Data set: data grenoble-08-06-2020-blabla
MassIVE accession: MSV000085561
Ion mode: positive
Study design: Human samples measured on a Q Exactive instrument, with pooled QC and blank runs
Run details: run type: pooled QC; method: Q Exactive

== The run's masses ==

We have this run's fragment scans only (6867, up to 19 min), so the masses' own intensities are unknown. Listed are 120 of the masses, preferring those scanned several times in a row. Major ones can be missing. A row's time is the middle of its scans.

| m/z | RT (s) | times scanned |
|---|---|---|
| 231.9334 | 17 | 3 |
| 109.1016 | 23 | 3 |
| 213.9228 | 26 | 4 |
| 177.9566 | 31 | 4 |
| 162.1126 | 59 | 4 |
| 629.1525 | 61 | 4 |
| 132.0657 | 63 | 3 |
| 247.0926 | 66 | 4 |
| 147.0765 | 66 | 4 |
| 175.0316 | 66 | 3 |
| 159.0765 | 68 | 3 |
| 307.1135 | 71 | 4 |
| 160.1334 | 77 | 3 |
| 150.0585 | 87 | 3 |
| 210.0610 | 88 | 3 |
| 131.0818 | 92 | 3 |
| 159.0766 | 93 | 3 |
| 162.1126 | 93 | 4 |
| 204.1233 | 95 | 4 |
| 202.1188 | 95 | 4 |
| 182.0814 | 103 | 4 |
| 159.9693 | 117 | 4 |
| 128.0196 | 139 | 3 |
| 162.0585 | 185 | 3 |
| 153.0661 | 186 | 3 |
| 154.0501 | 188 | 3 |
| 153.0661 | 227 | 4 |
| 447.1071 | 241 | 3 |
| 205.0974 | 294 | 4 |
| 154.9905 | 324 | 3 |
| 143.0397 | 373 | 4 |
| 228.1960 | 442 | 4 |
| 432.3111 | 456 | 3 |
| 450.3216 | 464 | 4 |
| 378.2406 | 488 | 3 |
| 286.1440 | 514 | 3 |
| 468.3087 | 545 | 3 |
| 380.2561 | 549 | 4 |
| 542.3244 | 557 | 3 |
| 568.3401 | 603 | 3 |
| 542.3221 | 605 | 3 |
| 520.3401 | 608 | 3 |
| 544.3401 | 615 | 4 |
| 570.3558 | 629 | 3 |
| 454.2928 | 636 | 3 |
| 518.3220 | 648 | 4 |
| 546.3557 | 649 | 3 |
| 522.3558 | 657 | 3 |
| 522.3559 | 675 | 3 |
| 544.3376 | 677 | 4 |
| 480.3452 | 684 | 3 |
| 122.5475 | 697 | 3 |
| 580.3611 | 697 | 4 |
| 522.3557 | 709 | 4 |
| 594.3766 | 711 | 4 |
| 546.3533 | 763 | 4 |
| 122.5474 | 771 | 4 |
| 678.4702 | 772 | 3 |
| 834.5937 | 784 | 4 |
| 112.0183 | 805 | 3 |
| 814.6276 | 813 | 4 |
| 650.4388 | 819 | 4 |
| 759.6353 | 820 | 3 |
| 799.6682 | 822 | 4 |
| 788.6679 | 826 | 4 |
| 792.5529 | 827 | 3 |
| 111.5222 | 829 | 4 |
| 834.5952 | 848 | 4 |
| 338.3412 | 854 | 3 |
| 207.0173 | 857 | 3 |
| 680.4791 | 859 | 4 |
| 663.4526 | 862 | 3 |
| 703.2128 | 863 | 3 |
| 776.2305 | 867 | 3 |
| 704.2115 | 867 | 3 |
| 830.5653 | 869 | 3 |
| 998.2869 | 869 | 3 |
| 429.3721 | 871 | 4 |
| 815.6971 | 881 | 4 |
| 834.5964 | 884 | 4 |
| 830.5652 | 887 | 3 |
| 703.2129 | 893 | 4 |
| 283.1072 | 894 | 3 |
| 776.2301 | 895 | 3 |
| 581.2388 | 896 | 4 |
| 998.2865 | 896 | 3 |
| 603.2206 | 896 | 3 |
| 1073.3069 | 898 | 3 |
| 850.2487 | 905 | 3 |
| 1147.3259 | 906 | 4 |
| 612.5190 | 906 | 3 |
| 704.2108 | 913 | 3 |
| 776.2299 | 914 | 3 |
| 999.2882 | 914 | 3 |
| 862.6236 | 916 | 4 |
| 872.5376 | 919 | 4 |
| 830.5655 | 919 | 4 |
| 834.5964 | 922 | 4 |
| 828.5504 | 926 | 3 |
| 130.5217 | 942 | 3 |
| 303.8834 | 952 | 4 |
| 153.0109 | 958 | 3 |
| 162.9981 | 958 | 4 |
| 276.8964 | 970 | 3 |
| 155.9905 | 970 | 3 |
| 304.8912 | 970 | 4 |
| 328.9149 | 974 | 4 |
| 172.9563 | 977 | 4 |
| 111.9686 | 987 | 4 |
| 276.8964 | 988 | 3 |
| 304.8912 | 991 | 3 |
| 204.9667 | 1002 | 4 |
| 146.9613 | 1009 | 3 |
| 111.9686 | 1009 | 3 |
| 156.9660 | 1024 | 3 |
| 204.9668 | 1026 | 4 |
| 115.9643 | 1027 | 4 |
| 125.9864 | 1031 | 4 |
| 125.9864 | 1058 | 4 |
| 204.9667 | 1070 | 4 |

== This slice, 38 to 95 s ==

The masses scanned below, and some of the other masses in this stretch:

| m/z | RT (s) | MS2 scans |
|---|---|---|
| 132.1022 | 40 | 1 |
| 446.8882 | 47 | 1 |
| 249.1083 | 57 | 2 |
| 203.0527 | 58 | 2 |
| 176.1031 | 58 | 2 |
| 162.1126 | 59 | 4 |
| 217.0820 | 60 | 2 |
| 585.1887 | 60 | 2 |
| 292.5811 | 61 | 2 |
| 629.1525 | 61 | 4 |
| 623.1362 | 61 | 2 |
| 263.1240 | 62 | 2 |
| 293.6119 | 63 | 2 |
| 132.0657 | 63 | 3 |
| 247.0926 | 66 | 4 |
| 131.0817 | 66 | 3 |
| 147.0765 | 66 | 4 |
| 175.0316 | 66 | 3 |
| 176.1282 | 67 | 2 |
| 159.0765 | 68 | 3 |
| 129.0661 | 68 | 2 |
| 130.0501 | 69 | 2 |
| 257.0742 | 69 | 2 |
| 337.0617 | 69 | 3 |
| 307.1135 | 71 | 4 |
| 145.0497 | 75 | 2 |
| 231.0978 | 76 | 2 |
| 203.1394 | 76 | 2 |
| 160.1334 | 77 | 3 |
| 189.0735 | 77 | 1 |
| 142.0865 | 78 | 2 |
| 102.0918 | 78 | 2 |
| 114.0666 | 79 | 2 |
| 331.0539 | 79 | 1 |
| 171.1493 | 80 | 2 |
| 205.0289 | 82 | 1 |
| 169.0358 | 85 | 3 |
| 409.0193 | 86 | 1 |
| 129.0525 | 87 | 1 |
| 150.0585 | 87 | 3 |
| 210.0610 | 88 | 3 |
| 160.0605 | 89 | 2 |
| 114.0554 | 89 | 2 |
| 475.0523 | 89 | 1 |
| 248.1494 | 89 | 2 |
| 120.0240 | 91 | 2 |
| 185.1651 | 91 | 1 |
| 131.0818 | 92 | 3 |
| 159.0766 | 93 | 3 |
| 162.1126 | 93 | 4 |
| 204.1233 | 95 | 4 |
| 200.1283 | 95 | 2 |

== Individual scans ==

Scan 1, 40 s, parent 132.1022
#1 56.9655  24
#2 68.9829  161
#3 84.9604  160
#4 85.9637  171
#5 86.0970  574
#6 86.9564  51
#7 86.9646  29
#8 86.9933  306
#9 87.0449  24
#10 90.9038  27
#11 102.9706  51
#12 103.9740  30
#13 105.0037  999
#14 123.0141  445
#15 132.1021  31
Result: Likely formula C6H13NO2 ([M+H]+, ion C6H14NO2+). Some main peaks are unassigned, so the spectrum may be mixed.

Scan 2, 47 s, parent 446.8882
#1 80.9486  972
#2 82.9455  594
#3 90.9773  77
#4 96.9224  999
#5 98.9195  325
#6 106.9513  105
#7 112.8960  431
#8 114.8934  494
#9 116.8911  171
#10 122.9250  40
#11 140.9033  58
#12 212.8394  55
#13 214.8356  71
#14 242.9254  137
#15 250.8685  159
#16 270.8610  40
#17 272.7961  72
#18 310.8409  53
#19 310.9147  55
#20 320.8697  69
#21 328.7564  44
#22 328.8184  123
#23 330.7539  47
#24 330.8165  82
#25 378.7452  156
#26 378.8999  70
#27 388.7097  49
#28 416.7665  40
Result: Reads as inorganic or metal-containing ion. Confidence 0.65.

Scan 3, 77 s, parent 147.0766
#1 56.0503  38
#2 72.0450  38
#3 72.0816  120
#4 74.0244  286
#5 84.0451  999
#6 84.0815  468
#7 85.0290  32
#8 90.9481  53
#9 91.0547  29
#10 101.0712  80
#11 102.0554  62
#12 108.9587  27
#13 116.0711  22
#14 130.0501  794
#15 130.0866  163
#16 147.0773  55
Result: Likely Glutamine, NC(=O)CCC(N)C(=O)O (C5H10N2O3, [M+H]+). Confidence 0.88. Class: Carboxylic acids and derivatives.
Candidates for C5H10N2O3 [M+H]+, with the chance of each:
Glutamine, NC(=O)CCC(N)C(=O)O: 0.88
something else: 0.12
Peak assignments:
m/z 147.0773 C5H11N2O3+ (precursor)
m/z 130.0501 C5H8NO3+ (NH3 lost)
m/z 102.0554 C4H8NO2+ (CH3NO lost)
m/z 101.0712 C4H9N2O+ (CH2O2 lost)
m/z 84.0451 C4H6NO+ (CH5NO2 lost)
m/z 74.0244 C2H4NO2+ (C3H7NO lost)
m/z 72.0816 C4H10N+ (CHNO3 lost)

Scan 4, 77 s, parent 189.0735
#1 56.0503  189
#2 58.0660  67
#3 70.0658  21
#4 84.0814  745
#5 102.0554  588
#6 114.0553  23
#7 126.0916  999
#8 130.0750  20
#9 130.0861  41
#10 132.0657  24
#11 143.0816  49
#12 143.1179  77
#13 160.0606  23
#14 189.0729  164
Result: No annotation.

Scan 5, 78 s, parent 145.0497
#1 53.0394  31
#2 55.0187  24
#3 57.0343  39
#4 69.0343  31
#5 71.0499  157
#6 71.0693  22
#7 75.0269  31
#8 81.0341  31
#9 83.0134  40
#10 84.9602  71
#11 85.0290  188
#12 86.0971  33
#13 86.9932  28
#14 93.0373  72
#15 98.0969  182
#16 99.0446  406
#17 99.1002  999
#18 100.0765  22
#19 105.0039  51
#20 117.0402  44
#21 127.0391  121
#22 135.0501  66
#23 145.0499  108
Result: Ion formula C6H9O4+; adduct and structure open. This scan alone may not settle the call.

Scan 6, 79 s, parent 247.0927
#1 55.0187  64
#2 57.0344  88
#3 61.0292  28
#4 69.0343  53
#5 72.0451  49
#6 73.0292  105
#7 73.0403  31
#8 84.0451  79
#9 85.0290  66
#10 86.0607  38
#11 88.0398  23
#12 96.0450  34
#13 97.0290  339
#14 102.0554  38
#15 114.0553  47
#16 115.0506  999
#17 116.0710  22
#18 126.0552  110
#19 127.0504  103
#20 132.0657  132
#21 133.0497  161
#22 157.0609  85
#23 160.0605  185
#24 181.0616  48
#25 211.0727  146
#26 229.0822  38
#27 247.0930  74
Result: Tentatively 5,6-Dihydrouridine, O=C1CCN(C2OC(CO)C(O)C2O)C(=O)N1 (C9H14N2O6, [M+H]+). Confidence 0.66.
Candidates, with the chance of each:
5,6-Dihydrouridine, O=C1CCN(C2OC(CO)C(O)C2O)C(=O)N1 as [M+H]+: 0.66
NC(=O)CC(NC1OC(CO)C(O)C1O)C(=O)O as [M+H-H2O]+: 0.03
something else: 0.31
Peak assignments:
m/z 247.0930 C9H15N2O6+ (precursor)
m/z 211.0727 C9H11N2O4+ (2 H2O lost)
m/z 181.0616 C8H9N2O3+
m/z 160.0605 C6H10NO4+ (C3H5NO2 lost)
m/z 157.0609 C6H9N2O3+ (C3H6O3 lost)
m/z 133.0497 C5H9O4+
m/z 132.0657 C5H10NO3+
m/z 127.0504 C5H7N2O2+
m/z 126.0552 C6H8NO2+
m/z 115.0506 C4H7N2O2+
m/z 114.0553 C5H8NO2+
m/z 97.0290 C5H5O2+
m/z 85.0290 C4H5O2+
m/z 84.0451 C4H6NO+
m/z 73.0292 C3H5O2+
m/z 72.0451 C3H6NO+
m/z 69.0343 C4H5O+
m/z 57.0344 C3H5O+
m/z 55.0187 C3H3O+

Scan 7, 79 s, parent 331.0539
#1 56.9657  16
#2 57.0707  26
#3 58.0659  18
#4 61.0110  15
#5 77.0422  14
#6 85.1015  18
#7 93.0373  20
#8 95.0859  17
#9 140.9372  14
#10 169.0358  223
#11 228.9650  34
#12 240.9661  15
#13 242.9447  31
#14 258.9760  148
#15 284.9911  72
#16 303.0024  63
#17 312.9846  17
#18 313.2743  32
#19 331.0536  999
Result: Ion formula C10H16KN2O8+; adduct and structure open. Another ion of the same compound would help confirm this.

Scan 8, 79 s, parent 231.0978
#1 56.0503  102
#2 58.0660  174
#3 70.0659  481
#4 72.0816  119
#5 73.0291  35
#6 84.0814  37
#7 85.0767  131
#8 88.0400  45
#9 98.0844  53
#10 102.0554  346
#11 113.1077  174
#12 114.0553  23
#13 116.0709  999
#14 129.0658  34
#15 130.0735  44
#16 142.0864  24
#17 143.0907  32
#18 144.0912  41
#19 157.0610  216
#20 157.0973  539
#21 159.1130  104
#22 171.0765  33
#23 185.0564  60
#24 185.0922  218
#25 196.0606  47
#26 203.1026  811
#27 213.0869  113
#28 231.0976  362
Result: Likely formula C9H14N2O5 ([M+H]+, ion C9H15N2O5+). Confidence 0.84. Class: Carboxylic acids and derivatives.
Peak assignments:
m/z 231.0976 C9H15N2O5+ (precursor)
m/z 213.0869 C9H13N2O4+ (H2O lost)
m/z 203.1026 C8H15N2O4+ (CO lost)
m/z 196.0606 C9H10NO4+ (H2O + NH3 lost)
m/z 185.0922 C8H13N2O3+ (CH2O2 lost)
m/z 185.0564 C7H9N2O4+ (C2H6O lost)
m/z 159.1130 C7H15N2O2+ (C2O3 lost)
m/z 157.0973 C7H13N2O2+ (C2H2O3 lost)
m/z 157.0610 C6H9N2O3+ (C3H6O2 lost)
m/z 116.0709 C5H10NO2+
m/z 113.1077 C6H13N2+
m/z 102.0554 C4H8NO2+
m/z 88.0400 C3H6NO2+
m/z 85.0767 C4H9N2+
m/z 72.0816 C4H10N+
m/z 70.0659 C4H8N+
m/z 58.0660 C3H8N+
m/z 56.0503 C3H6N+

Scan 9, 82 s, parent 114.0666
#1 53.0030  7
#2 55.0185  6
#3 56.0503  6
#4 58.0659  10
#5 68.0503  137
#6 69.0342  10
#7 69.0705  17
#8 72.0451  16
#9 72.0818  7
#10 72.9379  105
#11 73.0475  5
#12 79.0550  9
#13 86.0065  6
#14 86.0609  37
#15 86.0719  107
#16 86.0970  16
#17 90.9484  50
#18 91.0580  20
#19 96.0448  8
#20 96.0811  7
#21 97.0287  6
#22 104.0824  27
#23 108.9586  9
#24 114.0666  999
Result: Ion formula probably C4H8N3O+.

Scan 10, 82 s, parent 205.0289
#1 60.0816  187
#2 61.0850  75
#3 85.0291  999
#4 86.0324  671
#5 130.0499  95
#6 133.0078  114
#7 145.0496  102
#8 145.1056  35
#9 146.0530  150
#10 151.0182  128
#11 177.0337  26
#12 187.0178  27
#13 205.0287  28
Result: Unknown.

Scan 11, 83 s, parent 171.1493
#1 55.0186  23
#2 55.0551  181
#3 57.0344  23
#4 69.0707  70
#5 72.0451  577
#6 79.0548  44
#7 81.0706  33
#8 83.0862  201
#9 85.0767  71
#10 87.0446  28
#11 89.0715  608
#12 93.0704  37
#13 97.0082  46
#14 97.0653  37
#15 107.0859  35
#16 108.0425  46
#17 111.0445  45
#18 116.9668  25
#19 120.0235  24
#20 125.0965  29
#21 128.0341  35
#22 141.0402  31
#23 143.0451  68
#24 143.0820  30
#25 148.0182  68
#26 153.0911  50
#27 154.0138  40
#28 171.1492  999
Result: Likely formula C9H18N2O ([M+H]+, ion C9H19N2O+). Confidence 0.89.
Candidates for C9H18N2O [M+H]+, with the chance of each:
3-Cyclohexyl-1,1-dimethylurea, CN(C)C(=O)NC1CCCCC1: 0.48
something else: 0.52
Peak assignments:
m/z 171.1492 C9H19N2O+ (precursor)
m/z 125.0965 C8H13O+ (CH6N2 lost)
m/z 107.0859 C8H11+
m/z 97.0653 C6H9O+ (C3H10N2 lost)
m/z 93.0704 C7H9+
m/z 89.0715 C3H9N2O+ (C6H10 lost)
m/z 85.0767 C4H9N2+ (C5H10O lost)
m/z 83.0862 C6H11+ (C3H8N2O lost)
m/z 81.0706 C6H9+ (C3H10N2O lost)
m/z 79.0548 C6H7+
m/z 72.0451 C3H6NO+ (C6H13N lost)
m/z 69.0707 C5H9+
m/z 55.0551 C4H7+

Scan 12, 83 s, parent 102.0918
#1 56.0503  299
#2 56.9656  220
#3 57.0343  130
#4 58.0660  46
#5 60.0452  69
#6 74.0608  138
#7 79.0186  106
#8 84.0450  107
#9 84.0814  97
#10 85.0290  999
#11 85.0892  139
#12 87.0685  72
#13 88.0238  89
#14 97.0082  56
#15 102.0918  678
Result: Ion formula probably C5H12NO+. May be an in-source fragment.

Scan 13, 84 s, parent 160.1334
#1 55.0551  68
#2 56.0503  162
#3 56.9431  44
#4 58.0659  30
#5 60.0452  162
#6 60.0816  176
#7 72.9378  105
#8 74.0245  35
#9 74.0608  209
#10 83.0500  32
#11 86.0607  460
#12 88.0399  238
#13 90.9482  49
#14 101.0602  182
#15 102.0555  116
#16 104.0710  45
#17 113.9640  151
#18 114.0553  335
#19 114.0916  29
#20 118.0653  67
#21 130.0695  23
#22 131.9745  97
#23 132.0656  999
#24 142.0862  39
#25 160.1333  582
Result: Ion formula C8H18NO2+; adduct and structure open. Confidence 0.97.
Peak assignments:
m/z 160.1333 C8H18NO2+ (precursor)
m/z 104.0710 C4H10NO2+ (C4H8 lost)
m/z 102.0555 C4H8NO2+ (C4H10 lost)
m/z 101.0602 C5H9O2+ (C3H9N lost)
m/z 88.0399 C3H6NO2+ (C5H12 lost)
m/z 86.0607 C4H8NO+ (C4H10O lost)
m/z 74.0608 C3H8NO+ (C5H10O lost)
m/z 60.0816 C3H10N+
m/z 60.0452 C2H6NO+
m/z 56.0503 C3H6N+
m/z 55.0551 C4H7+

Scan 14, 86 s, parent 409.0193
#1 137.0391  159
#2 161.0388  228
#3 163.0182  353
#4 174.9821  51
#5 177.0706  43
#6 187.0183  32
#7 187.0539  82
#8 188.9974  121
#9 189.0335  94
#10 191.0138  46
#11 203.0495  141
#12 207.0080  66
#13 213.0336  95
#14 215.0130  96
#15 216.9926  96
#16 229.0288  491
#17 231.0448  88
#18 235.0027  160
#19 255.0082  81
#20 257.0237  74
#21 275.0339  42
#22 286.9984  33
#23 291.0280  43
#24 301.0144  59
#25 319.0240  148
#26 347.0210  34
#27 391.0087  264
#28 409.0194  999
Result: Reads as metal adduct ion. Confidence 0.76.

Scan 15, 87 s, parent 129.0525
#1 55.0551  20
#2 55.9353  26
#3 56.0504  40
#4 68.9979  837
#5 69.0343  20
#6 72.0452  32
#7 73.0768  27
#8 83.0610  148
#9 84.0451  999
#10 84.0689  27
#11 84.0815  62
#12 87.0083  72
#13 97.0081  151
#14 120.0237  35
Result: Ion formula probably C4H10NaO3+. Another ion of the same compound would help confirm this.

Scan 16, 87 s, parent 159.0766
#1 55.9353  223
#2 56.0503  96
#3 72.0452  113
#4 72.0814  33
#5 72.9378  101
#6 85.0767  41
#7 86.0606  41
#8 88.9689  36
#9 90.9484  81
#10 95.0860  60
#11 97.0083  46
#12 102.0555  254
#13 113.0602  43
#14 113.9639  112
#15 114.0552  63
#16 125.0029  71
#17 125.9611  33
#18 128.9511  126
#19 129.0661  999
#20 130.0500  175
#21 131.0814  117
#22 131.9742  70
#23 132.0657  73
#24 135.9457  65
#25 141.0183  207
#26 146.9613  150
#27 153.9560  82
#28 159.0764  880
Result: Ion formula probably C6H11N2O3+. Confidence 0.51.
Peak assignments:
m/z 159.0764 C6H11N2O3+ (precursor)
m/z 132.0657 C5H10NO3+ (HCN lost)
m/z 131.0814 C5H11N2O2+ (CO lost)
m/z 130.0500 C5H8NO3+ (CH3N lost)
m/z 129.0661 C5H9N2O2+ (CH2O lost)
m/z 114.0552 C5H8NO2+ (CH3NO lost)
m/z 102.0555 C4H8NO2+ (C2H3NO lost)
m/z 86.0606 C4H8NO+ (C2H3NO2 lost)
m/z 85.0767 C4H9N2+ (C2H2O3 lost)
m/z 72.0452 C3H6NO+ (C3H5NO2 lost)
m/z 56.0503 C3H6N+

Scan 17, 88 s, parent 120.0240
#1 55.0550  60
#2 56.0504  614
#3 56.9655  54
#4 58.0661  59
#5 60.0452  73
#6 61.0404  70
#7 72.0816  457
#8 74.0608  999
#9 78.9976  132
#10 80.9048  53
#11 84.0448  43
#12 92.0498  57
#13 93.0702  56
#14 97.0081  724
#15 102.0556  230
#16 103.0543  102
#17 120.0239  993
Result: No confident match or formula.

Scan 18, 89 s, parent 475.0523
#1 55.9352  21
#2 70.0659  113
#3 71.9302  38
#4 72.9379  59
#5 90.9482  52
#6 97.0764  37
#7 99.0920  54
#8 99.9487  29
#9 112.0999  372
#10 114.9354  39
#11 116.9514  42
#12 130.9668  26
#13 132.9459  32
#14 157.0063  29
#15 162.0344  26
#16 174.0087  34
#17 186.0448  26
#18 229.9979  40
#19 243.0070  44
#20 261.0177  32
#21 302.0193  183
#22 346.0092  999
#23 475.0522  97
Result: Likely iron adduct ion: FeC15H24O12Na+. Confidence 0.51.

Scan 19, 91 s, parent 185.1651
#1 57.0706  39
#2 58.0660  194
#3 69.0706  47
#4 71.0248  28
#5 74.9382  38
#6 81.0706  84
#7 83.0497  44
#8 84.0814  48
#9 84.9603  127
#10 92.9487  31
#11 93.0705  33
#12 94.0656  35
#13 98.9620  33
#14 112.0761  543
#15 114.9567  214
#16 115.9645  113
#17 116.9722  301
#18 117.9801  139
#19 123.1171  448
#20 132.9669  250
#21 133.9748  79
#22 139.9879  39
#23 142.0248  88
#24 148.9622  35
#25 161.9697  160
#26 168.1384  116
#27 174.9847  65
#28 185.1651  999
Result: Ion formula C10H21N2O+; adduct and structure open.

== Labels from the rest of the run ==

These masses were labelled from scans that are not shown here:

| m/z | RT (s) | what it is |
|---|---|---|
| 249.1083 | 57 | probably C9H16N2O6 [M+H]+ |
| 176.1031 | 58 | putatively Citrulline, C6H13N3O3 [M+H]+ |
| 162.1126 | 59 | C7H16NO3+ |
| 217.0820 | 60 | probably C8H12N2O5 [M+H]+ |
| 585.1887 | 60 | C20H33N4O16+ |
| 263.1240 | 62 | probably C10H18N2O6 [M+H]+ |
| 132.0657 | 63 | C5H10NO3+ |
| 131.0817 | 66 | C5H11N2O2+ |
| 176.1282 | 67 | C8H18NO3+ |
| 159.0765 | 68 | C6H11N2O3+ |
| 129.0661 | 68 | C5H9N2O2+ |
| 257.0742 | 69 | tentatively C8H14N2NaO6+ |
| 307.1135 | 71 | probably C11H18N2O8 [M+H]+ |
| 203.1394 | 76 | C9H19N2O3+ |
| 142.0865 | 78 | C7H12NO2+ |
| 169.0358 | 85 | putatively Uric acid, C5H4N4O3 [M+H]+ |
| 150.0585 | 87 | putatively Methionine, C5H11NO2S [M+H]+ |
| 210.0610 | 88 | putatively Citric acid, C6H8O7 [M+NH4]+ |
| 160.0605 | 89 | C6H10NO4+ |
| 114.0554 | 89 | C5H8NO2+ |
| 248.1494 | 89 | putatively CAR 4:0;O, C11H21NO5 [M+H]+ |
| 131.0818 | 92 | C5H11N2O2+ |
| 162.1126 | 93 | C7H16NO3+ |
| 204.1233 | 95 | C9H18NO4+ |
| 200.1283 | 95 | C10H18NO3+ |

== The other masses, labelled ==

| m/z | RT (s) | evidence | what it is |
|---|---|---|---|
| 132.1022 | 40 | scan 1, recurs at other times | probably C6H13NO2 [M+H]+ (the spectrum may be mixed) (perhaps background, or a peak's tail) |
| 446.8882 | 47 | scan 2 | probably an inorganic or metal-containing ion |
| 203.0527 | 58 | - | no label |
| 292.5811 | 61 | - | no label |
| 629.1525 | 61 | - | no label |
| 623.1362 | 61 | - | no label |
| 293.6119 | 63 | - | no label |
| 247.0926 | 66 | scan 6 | tentatively 5,6-Dihydrouridine, C9H14N2O6 [M+H]+ |
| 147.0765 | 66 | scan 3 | likely Glutamine, C5H10N2O3 [M+H]+ |
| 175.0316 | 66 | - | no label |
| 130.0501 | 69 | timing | probably [M+H-NH3]+ of the molecule that gives 147.0765 (likely Glutamine) |
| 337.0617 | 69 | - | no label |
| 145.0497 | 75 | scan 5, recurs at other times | probably C6H9O4+ (perhaps background, or a peak's tail) |
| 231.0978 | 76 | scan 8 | probably C9H14N2O5 [M+H]+ |
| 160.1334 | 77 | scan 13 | C8H18NO2+ |
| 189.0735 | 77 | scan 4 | no label |
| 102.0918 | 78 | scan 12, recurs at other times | tentatively C5H12NO+ (perhaps background, or a peak's tail) |
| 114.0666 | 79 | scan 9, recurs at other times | tentatively C4H8N3O+ (perhaps background, or a peak's tail) |
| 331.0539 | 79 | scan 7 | probably C10H16KN2O8+ |
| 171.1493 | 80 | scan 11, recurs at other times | probably C9H18N2O [M+H]+ (perhaps background, or a peak's tail) |
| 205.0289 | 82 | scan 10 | no label |
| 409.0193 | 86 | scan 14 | probably a metal adduct ion |
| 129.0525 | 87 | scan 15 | tentatively C4H10NaO3+ |
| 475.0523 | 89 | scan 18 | probably an iron adduct ion |
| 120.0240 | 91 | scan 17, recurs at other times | no label (perhaps background, or a peak's tail) |
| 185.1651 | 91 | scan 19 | probably C10H21N2O+ |
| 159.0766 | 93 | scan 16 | tentatively C6H11N2O3+ |

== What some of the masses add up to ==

- At 66 s, 2 masses probably come from one molecule, likely Glutamine (C5H10N2O3): 147.0765 [M+H]+ and 130.0501 [M+H-NH3]+.